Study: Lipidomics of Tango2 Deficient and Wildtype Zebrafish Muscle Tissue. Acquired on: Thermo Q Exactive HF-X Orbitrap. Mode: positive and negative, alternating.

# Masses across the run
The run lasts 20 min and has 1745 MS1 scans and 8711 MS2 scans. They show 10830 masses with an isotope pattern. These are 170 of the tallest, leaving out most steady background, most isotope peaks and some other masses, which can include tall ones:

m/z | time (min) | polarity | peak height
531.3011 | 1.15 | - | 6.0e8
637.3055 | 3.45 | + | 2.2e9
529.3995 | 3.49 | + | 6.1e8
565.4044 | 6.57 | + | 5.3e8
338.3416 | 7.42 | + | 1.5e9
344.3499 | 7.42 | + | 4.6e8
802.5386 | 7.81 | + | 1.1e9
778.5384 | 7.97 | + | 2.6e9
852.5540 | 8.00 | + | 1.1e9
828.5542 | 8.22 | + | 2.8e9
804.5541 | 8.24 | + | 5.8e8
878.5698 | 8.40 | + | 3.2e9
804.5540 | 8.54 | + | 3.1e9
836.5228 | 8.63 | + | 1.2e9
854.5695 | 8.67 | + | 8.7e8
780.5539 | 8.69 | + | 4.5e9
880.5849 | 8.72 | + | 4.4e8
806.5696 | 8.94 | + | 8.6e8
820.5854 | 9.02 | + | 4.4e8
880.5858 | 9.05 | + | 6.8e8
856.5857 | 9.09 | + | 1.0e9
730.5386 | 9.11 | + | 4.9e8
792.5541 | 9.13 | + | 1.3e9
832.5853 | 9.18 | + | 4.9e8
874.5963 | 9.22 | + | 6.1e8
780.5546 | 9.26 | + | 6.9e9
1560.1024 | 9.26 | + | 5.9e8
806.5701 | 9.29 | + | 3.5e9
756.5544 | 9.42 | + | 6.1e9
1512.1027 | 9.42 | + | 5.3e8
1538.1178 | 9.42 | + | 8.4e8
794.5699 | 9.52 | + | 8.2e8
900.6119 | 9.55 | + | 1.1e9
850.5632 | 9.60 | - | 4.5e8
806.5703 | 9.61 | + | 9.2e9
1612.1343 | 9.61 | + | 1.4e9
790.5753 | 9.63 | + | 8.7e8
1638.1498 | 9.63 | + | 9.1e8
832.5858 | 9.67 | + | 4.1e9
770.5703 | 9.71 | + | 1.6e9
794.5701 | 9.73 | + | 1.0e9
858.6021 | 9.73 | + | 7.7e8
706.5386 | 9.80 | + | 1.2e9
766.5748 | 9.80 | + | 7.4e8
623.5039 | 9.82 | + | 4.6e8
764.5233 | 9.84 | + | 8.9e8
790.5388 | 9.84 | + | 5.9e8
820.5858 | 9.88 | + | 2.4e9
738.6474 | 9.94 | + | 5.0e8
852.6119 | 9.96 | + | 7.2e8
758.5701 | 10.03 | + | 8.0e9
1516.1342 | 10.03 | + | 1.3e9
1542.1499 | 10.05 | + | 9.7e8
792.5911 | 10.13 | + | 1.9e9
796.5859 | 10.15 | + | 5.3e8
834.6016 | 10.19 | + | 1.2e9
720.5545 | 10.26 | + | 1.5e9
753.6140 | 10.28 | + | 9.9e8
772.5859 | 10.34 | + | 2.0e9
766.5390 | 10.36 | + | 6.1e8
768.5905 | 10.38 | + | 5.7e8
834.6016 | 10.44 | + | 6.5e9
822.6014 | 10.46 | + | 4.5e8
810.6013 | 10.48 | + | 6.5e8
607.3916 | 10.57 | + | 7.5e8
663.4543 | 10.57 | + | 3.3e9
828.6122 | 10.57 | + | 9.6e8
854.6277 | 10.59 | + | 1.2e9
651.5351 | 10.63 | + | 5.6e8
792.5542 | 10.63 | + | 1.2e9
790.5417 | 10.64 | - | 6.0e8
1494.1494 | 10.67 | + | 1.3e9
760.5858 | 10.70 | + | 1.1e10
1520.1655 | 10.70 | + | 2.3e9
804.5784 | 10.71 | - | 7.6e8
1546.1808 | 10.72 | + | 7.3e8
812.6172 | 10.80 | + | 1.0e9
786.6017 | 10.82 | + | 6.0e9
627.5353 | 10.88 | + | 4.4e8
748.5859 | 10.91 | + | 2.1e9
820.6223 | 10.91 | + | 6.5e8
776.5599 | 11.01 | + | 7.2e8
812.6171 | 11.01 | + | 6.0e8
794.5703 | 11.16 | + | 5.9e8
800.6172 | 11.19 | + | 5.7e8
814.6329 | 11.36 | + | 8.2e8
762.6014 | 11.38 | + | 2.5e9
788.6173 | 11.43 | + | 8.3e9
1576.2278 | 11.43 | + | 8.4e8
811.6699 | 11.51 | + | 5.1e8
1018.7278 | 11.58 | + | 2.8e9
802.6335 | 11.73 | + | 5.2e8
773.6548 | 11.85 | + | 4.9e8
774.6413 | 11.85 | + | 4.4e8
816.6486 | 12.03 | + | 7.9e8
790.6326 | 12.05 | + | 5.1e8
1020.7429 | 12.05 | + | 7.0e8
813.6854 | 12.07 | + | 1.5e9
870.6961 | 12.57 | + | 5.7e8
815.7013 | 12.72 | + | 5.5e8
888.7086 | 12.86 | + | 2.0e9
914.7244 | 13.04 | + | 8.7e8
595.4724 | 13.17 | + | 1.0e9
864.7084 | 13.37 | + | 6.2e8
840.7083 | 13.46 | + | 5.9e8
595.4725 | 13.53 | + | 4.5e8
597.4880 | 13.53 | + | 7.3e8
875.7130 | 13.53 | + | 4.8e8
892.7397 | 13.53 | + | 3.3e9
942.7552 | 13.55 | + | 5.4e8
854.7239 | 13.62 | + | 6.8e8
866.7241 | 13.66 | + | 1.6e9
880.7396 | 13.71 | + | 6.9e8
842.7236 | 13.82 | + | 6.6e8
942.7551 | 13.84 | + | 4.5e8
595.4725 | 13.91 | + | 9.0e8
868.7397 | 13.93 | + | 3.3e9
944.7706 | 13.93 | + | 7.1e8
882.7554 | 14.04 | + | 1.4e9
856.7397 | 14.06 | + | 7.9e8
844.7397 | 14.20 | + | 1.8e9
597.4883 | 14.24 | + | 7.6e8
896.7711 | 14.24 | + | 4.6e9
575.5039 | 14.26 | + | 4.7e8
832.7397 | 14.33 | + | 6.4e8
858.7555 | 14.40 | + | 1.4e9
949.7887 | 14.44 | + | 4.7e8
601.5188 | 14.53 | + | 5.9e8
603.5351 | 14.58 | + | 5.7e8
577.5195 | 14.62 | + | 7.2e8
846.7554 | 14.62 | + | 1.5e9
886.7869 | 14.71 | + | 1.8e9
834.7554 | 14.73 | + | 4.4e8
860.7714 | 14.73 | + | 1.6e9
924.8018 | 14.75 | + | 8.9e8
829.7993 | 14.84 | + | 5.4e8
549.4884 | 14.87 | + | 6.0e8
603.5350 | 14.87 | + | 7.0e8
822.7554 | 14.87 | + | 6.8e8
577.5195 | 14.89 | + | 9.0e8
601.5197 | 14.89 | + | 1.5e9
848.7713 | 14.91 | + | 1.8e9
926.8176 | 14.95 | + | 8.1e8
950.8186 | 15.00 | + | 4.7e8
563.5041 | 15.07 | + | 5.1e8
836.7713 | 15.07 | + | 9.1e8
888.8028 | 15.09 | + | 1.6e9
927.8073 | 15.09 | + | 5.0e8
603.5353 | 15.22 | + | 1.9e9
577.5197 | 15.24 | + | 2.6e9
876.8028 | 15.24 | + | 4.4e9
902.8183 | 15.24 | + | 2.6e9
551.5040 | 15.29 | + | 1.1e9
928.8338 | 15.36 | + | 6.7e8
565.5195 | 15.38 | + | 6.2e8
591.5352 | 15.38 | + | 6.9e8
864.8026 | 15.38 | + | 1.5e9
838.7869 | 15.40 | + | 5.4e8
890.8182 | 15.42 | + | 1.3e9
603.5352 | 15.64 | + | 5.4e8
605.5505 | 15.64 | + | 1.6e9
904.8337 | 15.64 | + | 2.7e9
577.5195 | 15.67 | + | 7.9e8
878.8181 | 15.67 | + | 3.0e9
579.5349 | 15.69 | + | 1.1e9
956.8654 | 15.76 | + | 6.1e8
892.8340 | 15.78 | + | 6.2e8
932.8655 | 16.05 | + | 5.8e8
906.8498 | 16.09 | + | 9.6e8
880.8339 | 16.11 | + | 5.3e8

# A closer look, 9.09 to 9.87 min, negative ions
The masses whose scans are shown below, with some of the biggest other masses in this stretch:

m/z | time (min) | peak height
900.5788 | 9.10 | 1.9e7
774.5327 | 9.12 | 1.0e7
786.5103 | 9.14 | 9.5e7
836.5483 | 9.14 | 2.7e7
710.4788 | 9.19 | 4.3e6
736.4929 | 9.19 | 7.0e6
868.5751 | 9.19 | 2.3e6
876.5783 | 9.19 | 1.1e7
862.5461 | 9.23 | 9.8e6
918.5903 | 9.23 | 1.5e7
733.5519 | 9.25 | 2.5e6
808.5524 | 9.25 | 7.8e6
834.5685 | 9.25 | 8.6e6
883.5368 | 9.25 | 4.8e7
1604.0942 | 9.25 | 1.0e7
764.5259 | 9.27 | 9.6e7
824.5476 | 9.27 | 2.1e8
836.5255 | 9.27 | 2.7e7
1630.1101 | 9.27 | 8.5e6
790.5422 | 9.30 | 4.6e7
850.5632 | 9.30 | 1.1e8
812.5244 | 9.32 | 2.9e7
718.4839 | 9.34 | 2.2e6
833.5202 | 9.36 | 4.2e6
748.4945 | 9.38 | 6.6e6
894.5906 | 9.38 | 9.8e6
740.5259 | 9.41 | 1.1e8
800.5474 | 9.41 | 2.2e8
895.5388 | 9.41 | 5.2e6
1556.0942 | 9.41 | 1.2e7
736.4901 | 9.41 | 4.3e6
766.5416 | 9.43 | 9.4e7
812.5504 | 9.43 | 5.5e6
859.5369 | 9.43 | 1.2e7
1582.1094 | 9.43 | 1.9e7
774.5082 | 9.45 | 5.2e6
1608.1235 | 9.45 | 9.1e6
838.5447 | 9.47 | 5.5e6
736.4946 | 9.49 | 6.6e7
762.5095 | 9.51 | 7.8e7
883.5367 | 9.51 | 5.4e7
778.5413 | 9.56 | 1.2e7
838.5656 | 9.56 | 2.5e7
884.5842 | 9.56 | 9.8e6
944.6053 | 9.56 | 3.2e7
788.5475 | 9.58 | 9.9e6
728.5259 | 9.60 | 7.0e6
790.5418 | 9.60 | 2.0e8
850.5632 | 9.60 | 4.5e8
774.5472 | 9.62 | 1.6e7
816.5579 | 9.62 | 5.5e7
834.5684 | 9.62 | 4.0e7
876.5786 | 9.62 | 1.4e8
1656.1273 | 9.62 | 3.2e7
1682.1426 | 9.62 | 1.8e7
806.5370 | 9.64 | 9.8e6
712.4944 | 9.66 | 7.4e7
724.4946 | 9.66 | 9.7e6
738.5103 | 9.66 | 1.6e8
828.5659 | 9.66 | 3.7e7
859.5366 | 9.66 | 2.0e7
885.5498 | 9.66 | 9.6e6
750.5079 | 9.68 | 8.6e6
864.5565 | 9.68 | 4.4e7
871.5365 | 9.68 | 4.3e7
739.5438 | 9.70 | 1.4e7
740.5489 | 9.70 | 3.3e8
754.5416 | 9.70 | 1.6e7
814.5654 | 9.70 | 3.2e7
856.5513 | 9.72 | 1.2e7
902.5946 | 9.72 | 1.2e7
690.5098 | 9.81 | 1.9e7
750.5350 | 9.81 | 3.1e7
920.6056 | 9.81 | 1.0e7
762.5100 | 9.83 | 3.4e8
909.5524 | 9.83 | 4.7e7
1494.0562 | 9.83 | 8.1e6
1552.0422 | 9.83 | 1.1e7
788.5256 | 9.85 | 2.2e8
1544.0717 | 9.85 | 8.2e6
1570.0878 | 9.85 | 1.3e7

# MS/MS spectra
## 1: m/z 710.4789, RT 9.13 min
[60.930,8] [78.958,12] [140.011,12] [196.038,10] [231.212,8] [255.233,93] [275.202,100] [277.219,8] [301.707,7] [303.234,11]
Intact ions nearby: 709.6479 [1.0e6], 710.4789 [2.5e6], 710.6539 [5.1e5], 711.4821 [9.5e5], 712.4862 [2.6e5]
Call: Level 3: PE 16:0_18:4 | C39H70NO8P | [M-H]-. Double-bond positions are not determined.
Fragment ions: 140.011: C6H4O4-•; 196.038: C5H11NO5P-; 231.212: C17H27-; 275.202: C18H27O2-; 277.219: C18H29O2-; 303.234: C20H31O2-

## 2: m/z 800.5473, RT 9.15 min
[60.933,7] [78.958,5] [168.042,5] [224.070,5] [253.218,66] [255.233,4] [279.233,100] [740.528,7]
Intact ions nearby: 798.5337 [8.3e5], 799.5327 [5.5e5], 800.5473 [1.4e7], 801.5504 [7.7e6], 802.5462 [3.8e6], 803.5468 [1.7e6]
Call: [M+HCOO]- of PC 16:1_18:2, C42H78NO8P (rule-based lipid annotation).
Fragment ions: 224.070: C7H15NO5P-; 253.218: C16H29O2-; 279.233: C18H31O2-; 740.528: C41H75NO8P- (loss of C2H4O2)

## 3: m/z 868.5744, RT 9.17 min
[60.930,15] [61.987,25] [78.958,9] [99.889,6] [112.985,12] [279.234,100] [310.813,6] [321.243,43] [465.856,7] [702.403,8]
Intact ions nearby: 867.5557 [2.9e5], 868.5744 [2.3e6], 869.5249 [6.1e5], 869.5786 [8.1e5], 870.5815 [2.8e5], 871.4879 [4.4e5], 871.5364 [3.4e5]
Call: Best ion formula, uncertain: C47H83NO11P-. This ion alone may not settle the call.
Fragment ions: 279.234: C18H31O2-; 702.403: C35H61NO11P-

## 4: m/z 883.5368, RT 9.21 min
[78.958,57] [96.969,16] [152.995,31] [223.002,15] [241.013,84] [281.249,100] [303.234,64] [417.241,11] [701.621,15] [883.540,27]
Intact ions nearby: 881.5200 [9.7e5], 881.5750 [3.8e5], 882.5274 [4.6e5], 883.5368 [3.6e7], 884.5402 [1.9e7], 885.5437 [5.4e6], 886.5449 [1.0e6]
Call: PI 18:1_20:4, C47H81O13P, [M-H]-; phosphatidylinositol by its class-specific fragments.
Fragment ions: 223.002: C6H8O7P-; 241.013: C6H10O8P-; 303.234: C20H31O2-; 417.241: C21H38O6P-; 883.540: precursor

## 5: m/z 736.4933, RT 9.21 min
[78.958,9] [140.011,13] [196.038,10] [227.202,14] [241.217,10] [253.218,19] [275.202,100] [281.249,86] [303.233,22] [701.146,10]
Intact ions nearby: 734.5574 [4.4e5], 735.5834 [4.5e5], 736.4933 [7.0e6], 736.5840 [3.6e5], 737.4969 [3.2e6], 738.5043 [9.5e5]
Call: Fragments are those of a phosphatidylethanolamine. Mass fits PE 18:1_18:4, C41H72NO8P, as [M-H]-.
Fragment ions: 196.038: C5H11NO5P-; 253.218: C16H29O2-; 275.202: C18H27O2-; 281.249: C18H33O2-; 303.233: C20H31O2-

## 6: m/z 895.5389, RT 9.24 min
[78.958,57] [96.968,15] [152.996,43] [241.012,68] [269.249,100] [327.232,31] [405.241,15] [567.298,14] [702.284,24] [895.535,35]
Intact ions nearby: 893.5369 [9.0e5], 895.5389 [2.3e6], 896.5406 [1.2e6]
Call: Level 3: PI 17:0_22:6 | C48H81O13P | [M-H]-. Double-bond positions are not determined.
Fragment ions: 152.996: C3H6O5P-; 269.249: C17H33O2-; 327.232: C15H36O5P-; 567.298: C26H48O11P-; 895.535: precursor

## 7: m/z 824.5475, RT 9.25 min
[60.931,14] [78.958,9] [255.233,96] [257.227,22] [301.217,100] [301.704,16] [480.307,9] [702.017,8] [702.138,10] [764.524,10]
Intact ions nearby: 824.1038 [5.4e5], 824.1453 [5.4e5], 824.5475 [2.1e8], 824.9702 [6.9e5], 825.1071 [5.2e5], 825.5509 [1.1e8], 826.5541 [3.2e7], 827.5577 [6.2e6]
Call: The fragments point to phosphatidylcholine: PC 16:0_20:5, C44H78NO8P, [M+HCOO]-.
Fragment ions: 255.233: C16H31O2-

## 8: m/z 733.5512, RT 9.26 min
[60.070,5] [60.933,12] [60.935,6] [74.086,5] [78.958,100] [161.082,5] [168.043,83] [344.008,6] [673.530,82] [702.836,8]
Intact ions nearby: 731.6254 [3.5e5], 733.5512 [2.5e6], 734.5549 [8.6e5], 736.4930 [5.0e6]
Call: SM 33:1;O2, C38H77N2O6P, [M+HCOO]-; sphingomyelin by its class-specific fragments.
Fragment ions: 161.082: C7H13O4-; 168.043: C8H8O4-•; 673.530: C37H74N2O6P- (loss of C2H4O2)

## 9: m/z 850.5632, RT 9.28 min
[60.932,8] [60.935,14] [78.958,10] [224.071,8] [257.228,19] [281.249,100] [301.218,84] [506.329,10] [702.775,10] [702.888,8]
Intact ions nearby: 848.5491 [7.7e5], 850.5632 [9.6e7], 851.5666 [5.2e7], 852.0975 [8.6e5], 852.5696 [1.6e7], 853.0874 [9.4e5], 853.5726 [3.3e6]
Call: Level 3: PC 18:1_20:5 | C46H80NO8P | [M+HCOO]-.
Fragment ions: 224.071: C7H15NO5P-; 257.228: C19H29-; 281.249: C18H33O2-; 301.218: C20H29O2-; 506.329: C25H49NO7P-

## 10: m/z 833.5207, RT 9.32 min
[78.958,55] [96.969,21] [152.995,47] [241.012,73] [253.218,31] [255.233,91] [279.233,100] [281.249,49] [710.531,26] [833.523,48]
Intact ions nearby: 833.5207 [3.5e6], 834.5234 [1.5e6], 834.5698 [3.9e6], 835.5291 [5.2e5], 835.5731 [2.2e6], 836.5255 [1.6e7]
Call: Lipid: PI 34:2 (C43H79O13P, [M-H]-).
Fragment ions: 241.012: C6H10O8P-; 253.218: C16H29O2-; 255.233: C16H31O2-; 279.233: C18H31O2-; 281.249: C18H33O2-; 710.531: C41H75O7P-•; 833.523: precursor

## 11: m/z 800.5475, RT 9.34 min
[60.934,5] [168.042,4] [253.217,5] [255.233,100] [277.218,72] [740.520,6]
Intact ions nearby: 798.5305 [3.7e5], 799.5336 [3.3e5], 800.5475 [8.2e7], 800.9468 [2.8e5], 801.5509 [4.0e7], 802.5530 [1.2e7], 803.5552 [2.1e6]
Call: Ion C43H79NO10P-, likely [M+HCOO]- of C42H78NO8P; structure open. Likely class: Glycerophospholipids.
Fragment ions: 253.217: C16H29O2-; 255.233: C16H31O2-; 277.218: C18H29O2-

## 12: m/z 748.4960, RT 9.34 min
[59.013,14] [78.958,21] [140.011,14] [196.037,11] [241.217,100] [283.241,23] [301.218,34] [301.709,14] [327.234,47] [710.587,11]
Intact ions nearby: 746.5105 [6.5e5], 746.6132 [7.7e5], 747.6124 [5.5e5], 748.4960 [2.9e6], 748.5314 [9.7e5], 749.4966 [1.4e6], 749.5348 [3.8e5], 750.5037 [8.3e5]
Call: Fragments are those of a phosphatidylethanolamine. Mass fits PE 15:0_22:6, C42H72NO8P, as [M-H]-.
Fragment ions: 301.218: C20H29O2-; 327.234: C22H31O2-

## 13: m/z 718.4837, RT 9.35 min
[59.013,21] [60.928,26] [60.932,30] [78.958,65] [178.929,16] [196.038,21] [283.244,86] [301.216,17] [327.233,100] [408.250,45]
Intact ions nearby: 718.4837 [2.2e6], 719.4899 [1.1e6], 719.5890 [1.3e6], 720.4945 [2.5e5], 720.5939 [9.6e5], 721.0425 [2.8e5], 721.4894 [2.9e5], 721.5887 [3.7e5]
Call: Best ion formula, uncertain: C41H69NO7P-. This ion alone may not settle the call.

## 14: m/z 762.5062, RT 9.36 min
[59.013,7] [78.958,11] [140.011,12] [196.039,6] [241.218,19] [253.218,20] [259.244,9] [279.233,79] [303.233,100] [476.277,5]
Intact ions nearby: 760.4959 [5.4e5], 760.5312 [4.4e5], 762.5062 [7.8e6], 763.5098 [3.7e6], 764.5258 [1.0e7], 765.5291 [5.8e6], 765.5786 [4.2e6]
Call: phosphatidylethanolamine; PE 18:2_20:4; C43H74NO8P; [M-H]-.
Fragment ions: 140.011: C6H4O4-•; 196.039: C5H11NO5P-; 241.218: C15H29O2-; 253.218: C16H29O2-; 259.244: C19H31-; 279.233: C18H31O2-; 303.233: C20H31O2-

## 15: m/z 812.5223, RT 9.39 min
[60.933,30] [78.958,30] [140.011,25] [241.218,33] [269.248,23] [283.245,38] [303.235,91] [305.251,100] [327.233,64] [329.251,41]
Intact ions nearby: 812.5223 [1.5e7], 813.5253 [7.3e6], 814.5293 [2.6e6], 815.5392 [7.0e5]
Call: Level 3: PE 42:9 | C47H76NO8P | [M-H]-.
Fragment ions: 140.011: C6H4O4-•; 241.218: C15H29O2-; 283.245: C21H31-; 303.235: C20H31O2-; 305.251: C20H33O2-; 327.233: C22H31O2-; 329.251: C22H33O2-

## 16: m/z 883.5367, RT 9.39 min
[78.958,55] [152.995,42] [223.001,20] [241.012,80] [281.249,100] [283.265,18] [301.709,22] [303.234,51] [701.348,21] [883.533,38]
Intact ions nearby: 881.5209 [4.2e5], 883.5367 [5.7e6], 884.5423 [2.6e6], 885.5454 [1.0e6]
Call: phosphatidylinositol; PI 18:1_20:4; C47H81O13P; [M-H]-.
Fragment ions: 152.995: C3H6O5P-; 223.001: C6H8O7P-; 241.012: C6H10O8P-; 283.265: C18H35O2-; 303.234: C20H31O2-; 883.533: precursor

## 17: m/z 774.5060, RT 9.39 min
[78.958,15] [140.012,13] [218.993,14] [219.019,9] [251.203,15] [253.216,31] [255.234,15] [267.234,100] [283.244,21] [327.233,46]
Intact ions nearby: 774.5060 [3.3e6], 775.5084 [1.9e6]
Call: PE 17:1_22:6, C44H74NO8P, [M-H]-; phosphatidylethanolamine by its class-specific fragments.
Fragment ions: 140.012: C2H7NO4P-; 251.203: C16H27O2-; 255.234: C16H31O2-; 267.234: C17H31O2-; 283.244: C21H31-; 327.233: C22H31O2-

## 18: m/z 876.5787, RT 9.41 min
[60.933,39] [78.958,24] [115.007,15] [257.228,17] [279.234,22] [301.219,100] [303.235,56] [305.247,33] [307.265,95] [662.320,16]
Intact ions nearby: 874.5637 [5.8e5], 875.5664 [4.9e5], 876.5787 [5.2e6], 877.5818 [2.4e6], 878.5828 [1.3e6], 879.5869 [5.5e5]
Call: The ion is C49H83NO10P-. Likely class: Glycerophospholipids.
Fragment ions: 257.228: C19H29-; 279.234: C18H31O2-; 301.219: C20H29O2-; 303.235: C20H31O2-; 307.265: C20H35O2-

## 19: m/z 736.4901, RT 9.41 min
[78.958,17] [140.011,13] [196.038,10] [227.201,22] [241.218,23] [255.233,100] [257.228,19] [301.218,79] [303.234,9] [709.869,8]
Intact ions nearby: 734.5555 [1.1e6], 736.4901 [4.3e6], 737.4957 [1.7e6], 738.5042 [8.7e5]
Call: [M-H]- of PE 16:0_20:5, C41H72NO8P (rule-based lipid annotation).
Fragment ions: 140.011: C6H4O4-•; 196.038: C5H11NO5P-; 241.218: C15H29O2-; 255.233: C16H31O2-; 257.228: C19H29-; 301.218: C20H29O2-; 303.234: C20H31O2-

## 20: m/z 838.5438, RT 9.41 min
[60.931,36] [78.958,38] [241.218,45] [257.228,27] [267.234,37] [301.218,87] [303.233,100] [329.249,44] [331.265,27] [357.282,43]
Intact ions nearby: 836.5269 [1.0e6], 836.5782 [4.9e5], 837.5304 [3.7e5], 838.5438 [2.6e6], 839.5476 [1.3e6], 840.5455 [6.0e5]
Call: Level 3: PE 44:10 | C49H78NO8P | [M-H]-.
Fragment ions: 241.218: C15H29O2-; 257.228: C19H29-; 267.234: C17H31O2-; 301.218: C20H29O2-; 303.233: C20H31O2-; 329.249: C22H33O2-; 331.265: C22H35O2-; 357.282: C24H37O2-

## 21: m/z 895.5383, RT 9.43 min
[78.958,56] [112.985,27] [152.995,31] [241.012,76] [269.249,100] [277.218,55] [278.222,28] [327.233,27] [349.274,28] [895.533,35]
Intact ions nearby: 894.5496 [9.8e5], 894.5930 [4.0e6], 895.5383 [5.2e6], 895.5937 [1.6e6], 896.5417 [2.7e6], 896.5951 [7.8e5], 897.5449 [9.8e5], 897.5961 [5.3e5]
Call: The fragments point to phosphatidylinositol: PI 17:0_22:6, C48H81O13P, [M-H]-.
Fragment ions: 269.249: C17H33O2-; 277.218: C18H29O2-; 327.233: C15H36O5P-; 895.533: precursor

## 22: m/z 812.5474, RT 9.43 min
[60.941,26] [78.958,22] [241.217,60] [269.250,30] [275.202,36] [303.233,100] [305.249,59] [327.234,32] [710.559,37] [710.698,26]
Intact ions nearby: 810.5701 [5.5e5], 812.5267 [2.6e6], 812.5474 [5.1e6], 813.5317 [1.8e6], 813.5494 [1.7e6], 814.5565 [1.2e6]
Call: Best ion formula, uncertain: C44H79NO10P-. This ion alone may not settle the call.

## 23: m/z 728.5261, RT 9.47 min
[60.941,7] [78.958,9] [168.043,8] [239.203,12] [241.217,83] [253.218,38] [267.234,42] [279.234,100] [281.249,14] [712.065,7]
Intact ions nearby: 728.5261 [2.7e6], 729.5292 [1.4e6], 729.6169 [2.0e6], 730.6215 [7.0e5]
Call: Ion C40H75NO8P-, likely [M-H]- of C40H76NO8P; structure open. Likely class: Glycerophospholipids.
Fragment ions: 168.043: C4H11NO4P-; 239.203: C15H27O2-; 241.217: C15H29O2-; 253.218: C16H29O2-; 267.234: C17H31O2-; 279.234: C18H31O2-; 281.249: C18H33O2-

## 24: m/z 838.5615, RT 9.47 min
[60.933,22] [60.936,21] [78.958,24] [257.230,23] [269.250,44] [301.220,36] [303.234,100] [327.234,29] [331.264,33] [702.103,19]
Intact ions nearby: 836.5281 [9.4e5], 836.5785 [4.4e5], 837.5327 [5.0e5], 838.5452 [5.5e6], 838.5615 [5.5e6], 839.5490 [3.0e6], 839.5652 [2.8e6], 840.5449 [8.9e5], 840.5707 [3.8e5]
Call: The ion is C46H81NO10P-. Likely class: Glycerophospholipids.
Fragment ions: 269.250: C17H33O2-; 303.234: C20H31O2-; 327.234: C22H31O2-

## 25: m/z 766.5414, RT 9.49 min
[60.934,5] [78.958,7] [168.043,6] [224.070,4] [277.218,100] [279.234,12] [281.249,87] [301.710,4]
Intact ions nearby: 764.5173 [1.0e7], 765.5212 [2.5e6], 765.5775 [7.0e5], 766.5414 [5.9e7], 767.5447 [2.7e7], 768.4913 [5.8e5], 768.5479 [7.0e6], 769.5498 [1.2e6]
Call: Ion C43H77NO8P-, likely [M-H]- of C43H78NO8P; structure open. Likely class: Glycerophospholipids.
Fragment ions: 168.043: C4H11NO4P-; 224.070: C7H15NO5P-; 277.218: C18H29O2-; 279.234: C18H31O2-; 281.249: C18H33O2-
Candidates for C43H78NO8P [M-H]-, with the chance of each: 18% CCC=CCC=CCC=CCCCCCCCC(=O)OCC(COP(=O)(O)OCCN(C)C)OC(=O)CCCCCCCCCC=CCCCCCC; 82% none of these

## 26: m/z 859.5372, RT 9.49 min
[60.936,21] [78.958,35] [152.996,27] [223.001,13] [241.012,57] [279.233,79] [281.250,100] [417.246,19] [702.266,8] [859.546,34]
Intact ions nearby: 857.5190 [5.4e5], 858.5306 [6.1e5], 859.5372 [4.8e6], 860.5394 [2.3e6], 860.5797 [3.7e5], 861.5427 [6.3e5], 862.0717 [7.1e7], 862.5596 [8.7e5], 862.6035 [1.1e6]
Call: [M-H]- of PI 18:1_18:2, C45H81O13P (rule-based lipid annotation). Double-bond positions are not determined.
Fragment ions: 152.996: C3H6O5P-; 223.001: C6H8O7P-; 241.012: C6H10O8P-; 279.233: C18H31O2-; 281.250: C18H33O2-; 417.246: C28H33O3-; 859.546: precursor

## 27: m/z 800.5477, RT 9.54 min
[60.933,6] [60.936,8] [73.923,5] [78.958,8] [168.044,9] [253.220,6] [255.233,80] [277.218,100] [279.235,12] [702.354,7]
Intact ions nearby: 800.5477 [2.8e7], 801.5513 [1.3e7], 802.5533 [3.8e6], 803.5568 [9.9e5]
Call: Ion C43H79NO10P-, likely [M+HCOO]- of C42H78NO8P; structure open. Likely class: Glycerophospholipids.
Fragment ions: 168.044: C4H11NO4P-; 255.233: C16H31O2-; 277.218: C18H29O2-; 279.235: C18H31O2-

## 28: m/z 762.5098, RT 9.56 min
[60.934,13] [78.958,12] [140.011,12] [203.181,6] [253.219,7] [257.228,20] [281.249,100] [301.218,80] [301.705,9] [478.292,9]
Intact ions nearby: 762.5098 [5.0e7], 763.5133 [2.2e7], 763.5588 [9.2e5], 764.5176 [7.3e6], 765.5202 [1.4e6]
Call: PE 18:1_20:5, C43H74NO8P, [M-H]-; phosphatidylethanolamine by its class-specific fragments. Chain lengths come from the fragments; sn-positions and double-bond positions are open.
Fragment ions: 203.181: C15H23-; 257.228: C19H29-; 281.249: C18H33O2-; 301.218: C20H29O2-

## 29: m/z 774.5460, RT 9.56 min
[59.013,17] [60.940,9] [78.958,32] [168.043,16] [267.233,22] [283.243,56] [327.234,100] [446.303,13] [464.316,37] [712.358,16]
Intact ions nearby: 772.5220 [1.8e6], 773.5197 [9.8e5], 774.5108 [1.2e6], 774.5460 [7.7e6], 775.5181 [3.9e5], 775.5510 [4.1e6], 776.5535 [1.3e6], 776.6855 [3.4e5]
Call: Ion C45H77NO7P-, likely [M-H]- of C45H78NO7P; structure open. Likely class: Glycerophospholipids.
Fragment ions: 168.043: C8H8O4-•; 267.233: C17H31O2-; 327.234: C22H31O2-; 464.316: C23H47NO6P-

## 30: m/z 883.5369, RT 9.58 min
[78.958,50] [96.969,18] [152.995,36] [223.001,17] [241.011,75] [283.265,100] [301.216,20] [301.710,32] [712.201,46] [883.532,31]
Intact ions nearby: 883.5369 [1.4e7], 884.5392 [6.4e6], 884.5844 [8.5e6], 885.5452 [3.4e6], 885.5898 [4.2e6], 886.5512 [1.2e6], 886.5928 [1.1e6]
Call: The ion is C47H80O13P-. This scan alone may not settle the call.

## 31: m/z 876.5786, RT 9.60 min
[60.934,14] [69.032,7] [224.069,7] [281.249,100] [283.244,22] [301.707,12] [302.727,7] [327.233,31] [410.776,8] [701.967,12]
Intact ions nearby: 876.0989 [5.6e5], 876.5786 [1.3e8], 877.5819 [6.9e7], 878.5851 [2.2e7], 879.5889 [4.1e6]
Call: Ion C49H83NO10P-, likely [M+HCOO]- of C48H82NO8P; structure open. Likely class: Glycerophospholipids.
Fragment ions: 224.069: C7H15NO5P-; 281.249: C18H33O2-; 283.244: C21H31-; 327.233: C22H31O2-

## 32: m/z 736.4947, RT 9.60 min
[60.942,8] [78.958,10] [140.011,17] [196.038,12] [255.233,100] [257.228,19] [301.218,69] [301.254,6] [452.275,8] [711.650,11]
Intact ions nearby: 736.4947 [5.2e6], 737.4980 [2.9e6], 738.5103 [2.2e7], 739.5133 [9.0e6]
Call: phosphatidylethanolamine; PE 16:0_20:5; C41H72NO8P; [M-H]-.
Fragment ions: 140.011: C6H4O4-•; 196.038: C5H11NO5P-; 255.233: C16H31O2-; 257.228: C19H29-; 301.218: C20H29O2-; 301.254: C21H33O-

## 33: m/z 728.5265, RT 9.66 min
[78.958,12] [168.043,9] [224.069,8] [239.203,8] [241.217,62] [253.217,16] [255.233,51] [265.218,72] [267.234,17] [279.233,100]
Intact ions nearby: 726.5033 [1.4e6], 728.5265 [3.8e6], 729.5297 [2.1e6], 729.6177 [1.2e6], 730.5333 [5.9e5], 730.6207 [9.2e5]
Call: Ion C40H75NO8P-, likely [M-H]- of C40H76NO8P; structure open. Likely class: Glycerophospholipids.
Fragment ions: 224.069: C7H15NO5P-; 239.203: C15H27O2-; 241.217: C15H29O2-; 253.217: C16H29O2-; 265.218: C17H29O2-; 267.234: C17H31O2-; 279.233: C18H31O2-

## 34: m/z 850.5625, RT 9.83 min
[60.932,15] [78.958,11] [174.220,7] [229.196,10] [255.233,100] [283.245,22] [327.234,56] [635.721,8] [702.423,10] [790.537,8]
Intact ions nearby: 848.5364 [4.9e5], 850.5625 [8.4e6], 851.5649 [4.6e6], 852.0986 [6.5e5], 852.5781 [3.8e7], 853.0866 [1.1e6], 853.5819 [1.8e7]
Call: The ion is C47H81NO10P-. Likely class: Glycerophospholipids.
Fragment ions: 255.233: C16H31O2-; 283.245: C21H31-; 327.234: C22H31O2-

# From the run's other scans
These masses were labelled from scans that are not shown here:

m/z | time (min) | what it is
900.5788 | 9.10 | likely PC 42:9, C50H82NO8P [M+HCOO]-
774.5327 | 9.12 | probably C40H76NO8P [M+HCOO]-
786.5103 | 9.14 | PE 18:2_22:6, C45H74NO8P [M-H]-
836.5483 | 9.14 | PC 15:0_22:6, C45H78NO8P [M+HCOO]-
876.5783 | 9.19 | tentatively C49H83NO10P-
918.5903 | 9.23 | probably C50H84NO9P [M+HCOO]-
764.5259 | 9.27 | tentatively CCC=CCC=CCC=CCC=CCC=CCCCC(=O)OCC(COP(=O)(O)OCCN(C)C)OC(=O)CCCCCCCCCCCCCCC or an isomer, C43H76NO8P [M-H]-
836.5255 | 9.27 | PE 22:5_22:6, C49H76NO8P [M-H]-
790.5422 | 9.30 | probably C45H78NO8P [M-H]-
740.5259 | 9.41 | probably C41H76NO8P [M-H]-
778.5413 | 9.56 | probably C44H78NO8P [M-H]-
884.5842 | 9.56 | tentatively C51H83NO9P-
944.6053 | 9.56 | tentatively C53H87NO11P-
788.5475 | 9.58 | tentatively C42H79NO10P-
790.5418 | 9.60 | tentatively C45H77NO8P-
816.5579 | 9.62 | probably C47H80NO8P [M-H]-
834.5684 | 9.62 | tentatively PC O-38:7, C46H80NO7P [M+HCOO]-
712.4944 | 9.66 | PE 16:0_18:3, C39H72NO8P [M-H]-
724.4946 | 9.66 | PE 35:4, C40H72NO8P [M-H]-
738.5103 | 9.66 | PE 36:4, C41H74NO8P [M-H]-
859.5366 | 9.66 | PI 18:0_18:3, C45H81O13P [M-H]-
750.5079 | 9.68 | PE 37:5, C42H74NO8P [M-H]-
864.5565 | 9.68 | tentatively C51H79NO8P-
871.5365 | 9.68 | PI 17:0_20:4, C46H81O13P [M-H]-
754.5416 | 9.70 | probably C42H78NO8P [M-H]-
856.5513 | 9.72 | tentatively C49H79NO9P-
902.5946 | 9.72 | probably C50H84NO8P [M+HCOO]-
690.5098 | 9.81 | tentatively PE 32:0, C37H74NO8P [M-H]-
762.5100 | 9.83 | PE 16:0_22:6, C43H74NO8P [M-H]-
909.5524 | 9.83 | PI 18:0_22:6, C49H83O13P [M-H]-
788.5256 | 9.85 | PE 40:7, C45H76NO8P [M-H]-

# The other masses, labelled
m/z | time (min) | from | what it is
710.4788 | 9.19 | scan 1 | PE 16:0_18:4, C39H70NO8P [M-H]-
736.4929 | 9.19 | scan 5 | PE 18:1_18:4, C41H72NO8P [M-H]-
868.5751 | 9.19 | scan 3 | tentatively C47H83NO11P-
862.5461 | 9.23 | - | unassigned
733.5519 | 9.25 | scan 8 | SM 33:1;O2, C38H77N2O6P [M+HCOO]-
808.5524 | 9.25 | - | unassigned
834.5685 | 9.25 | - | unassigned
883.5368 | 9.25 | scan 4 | PI 18:1_20:4, C47H81O13P [M-H]-
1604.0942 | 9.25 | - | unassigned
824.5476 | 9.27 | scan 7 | PC 16:0_20:5, C44H78NO8P [M+HCOO]-
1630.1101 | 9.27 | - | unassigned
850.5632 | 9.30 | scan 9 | PC 18:1_20:5, C46H80NO8P [M+HCOO]-
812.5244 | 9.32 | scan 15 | PE 42:9, C47H76NO8P [M-H]-
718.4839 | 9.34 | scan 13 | tentatively C41H69NO7P-
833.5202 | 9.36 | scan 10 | PI 34:2, C43H79O13P [M-H]-
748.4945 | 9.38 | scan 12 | PE 15:0_22:6, C42H72NO8P [M-H]-
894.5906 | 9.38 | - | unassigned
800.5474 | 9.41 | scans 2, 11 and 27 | PC 16:1_18:2, C42H78NO8P [M+HCOO]-
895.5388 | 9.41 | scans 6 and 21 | PI 17:0_22:6, C48H81O13P [M-H]-
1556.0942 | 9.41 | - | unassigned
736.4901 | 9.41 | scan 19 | PE 16:0_20:5, C41H72NO8P [M-H]-
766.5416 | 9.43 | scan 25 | probably C43H78NO8P [M-H]-
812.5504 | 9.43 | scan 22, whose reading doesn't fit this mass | unassigned
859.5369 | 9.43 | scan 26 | PI 18:1_18:2, C45H81O13P [M-H]-
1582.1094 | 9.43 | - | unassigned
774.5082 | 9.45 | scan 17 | PE 17:1_22:6, C44H74NO8P [M-H]-
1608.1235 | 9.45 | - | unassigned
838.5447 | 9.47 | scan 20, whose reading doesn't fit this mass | unassigned
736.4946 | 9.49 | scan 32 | PE 16:0_20:5, C41H72NO8P [M-H]-
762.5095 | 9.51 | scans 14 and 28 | PE 18:2_20:4, C43H74NO8P [M-H]-
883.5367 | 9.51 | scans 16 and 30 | PI 18:1_20:4, C47H81O13P [M-H]-
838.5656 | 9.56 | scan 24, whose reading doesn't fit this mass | unassigned
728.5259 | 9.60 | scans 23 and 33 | probably C40H76NO8P [M-H]-
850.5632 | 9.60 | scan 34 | C47H81NO10P-
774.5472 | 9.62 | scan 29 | probably C45H78NO7P [M-H]-
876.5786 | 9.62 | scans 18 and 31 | probably C48H82NO8P [M+HCOO]-
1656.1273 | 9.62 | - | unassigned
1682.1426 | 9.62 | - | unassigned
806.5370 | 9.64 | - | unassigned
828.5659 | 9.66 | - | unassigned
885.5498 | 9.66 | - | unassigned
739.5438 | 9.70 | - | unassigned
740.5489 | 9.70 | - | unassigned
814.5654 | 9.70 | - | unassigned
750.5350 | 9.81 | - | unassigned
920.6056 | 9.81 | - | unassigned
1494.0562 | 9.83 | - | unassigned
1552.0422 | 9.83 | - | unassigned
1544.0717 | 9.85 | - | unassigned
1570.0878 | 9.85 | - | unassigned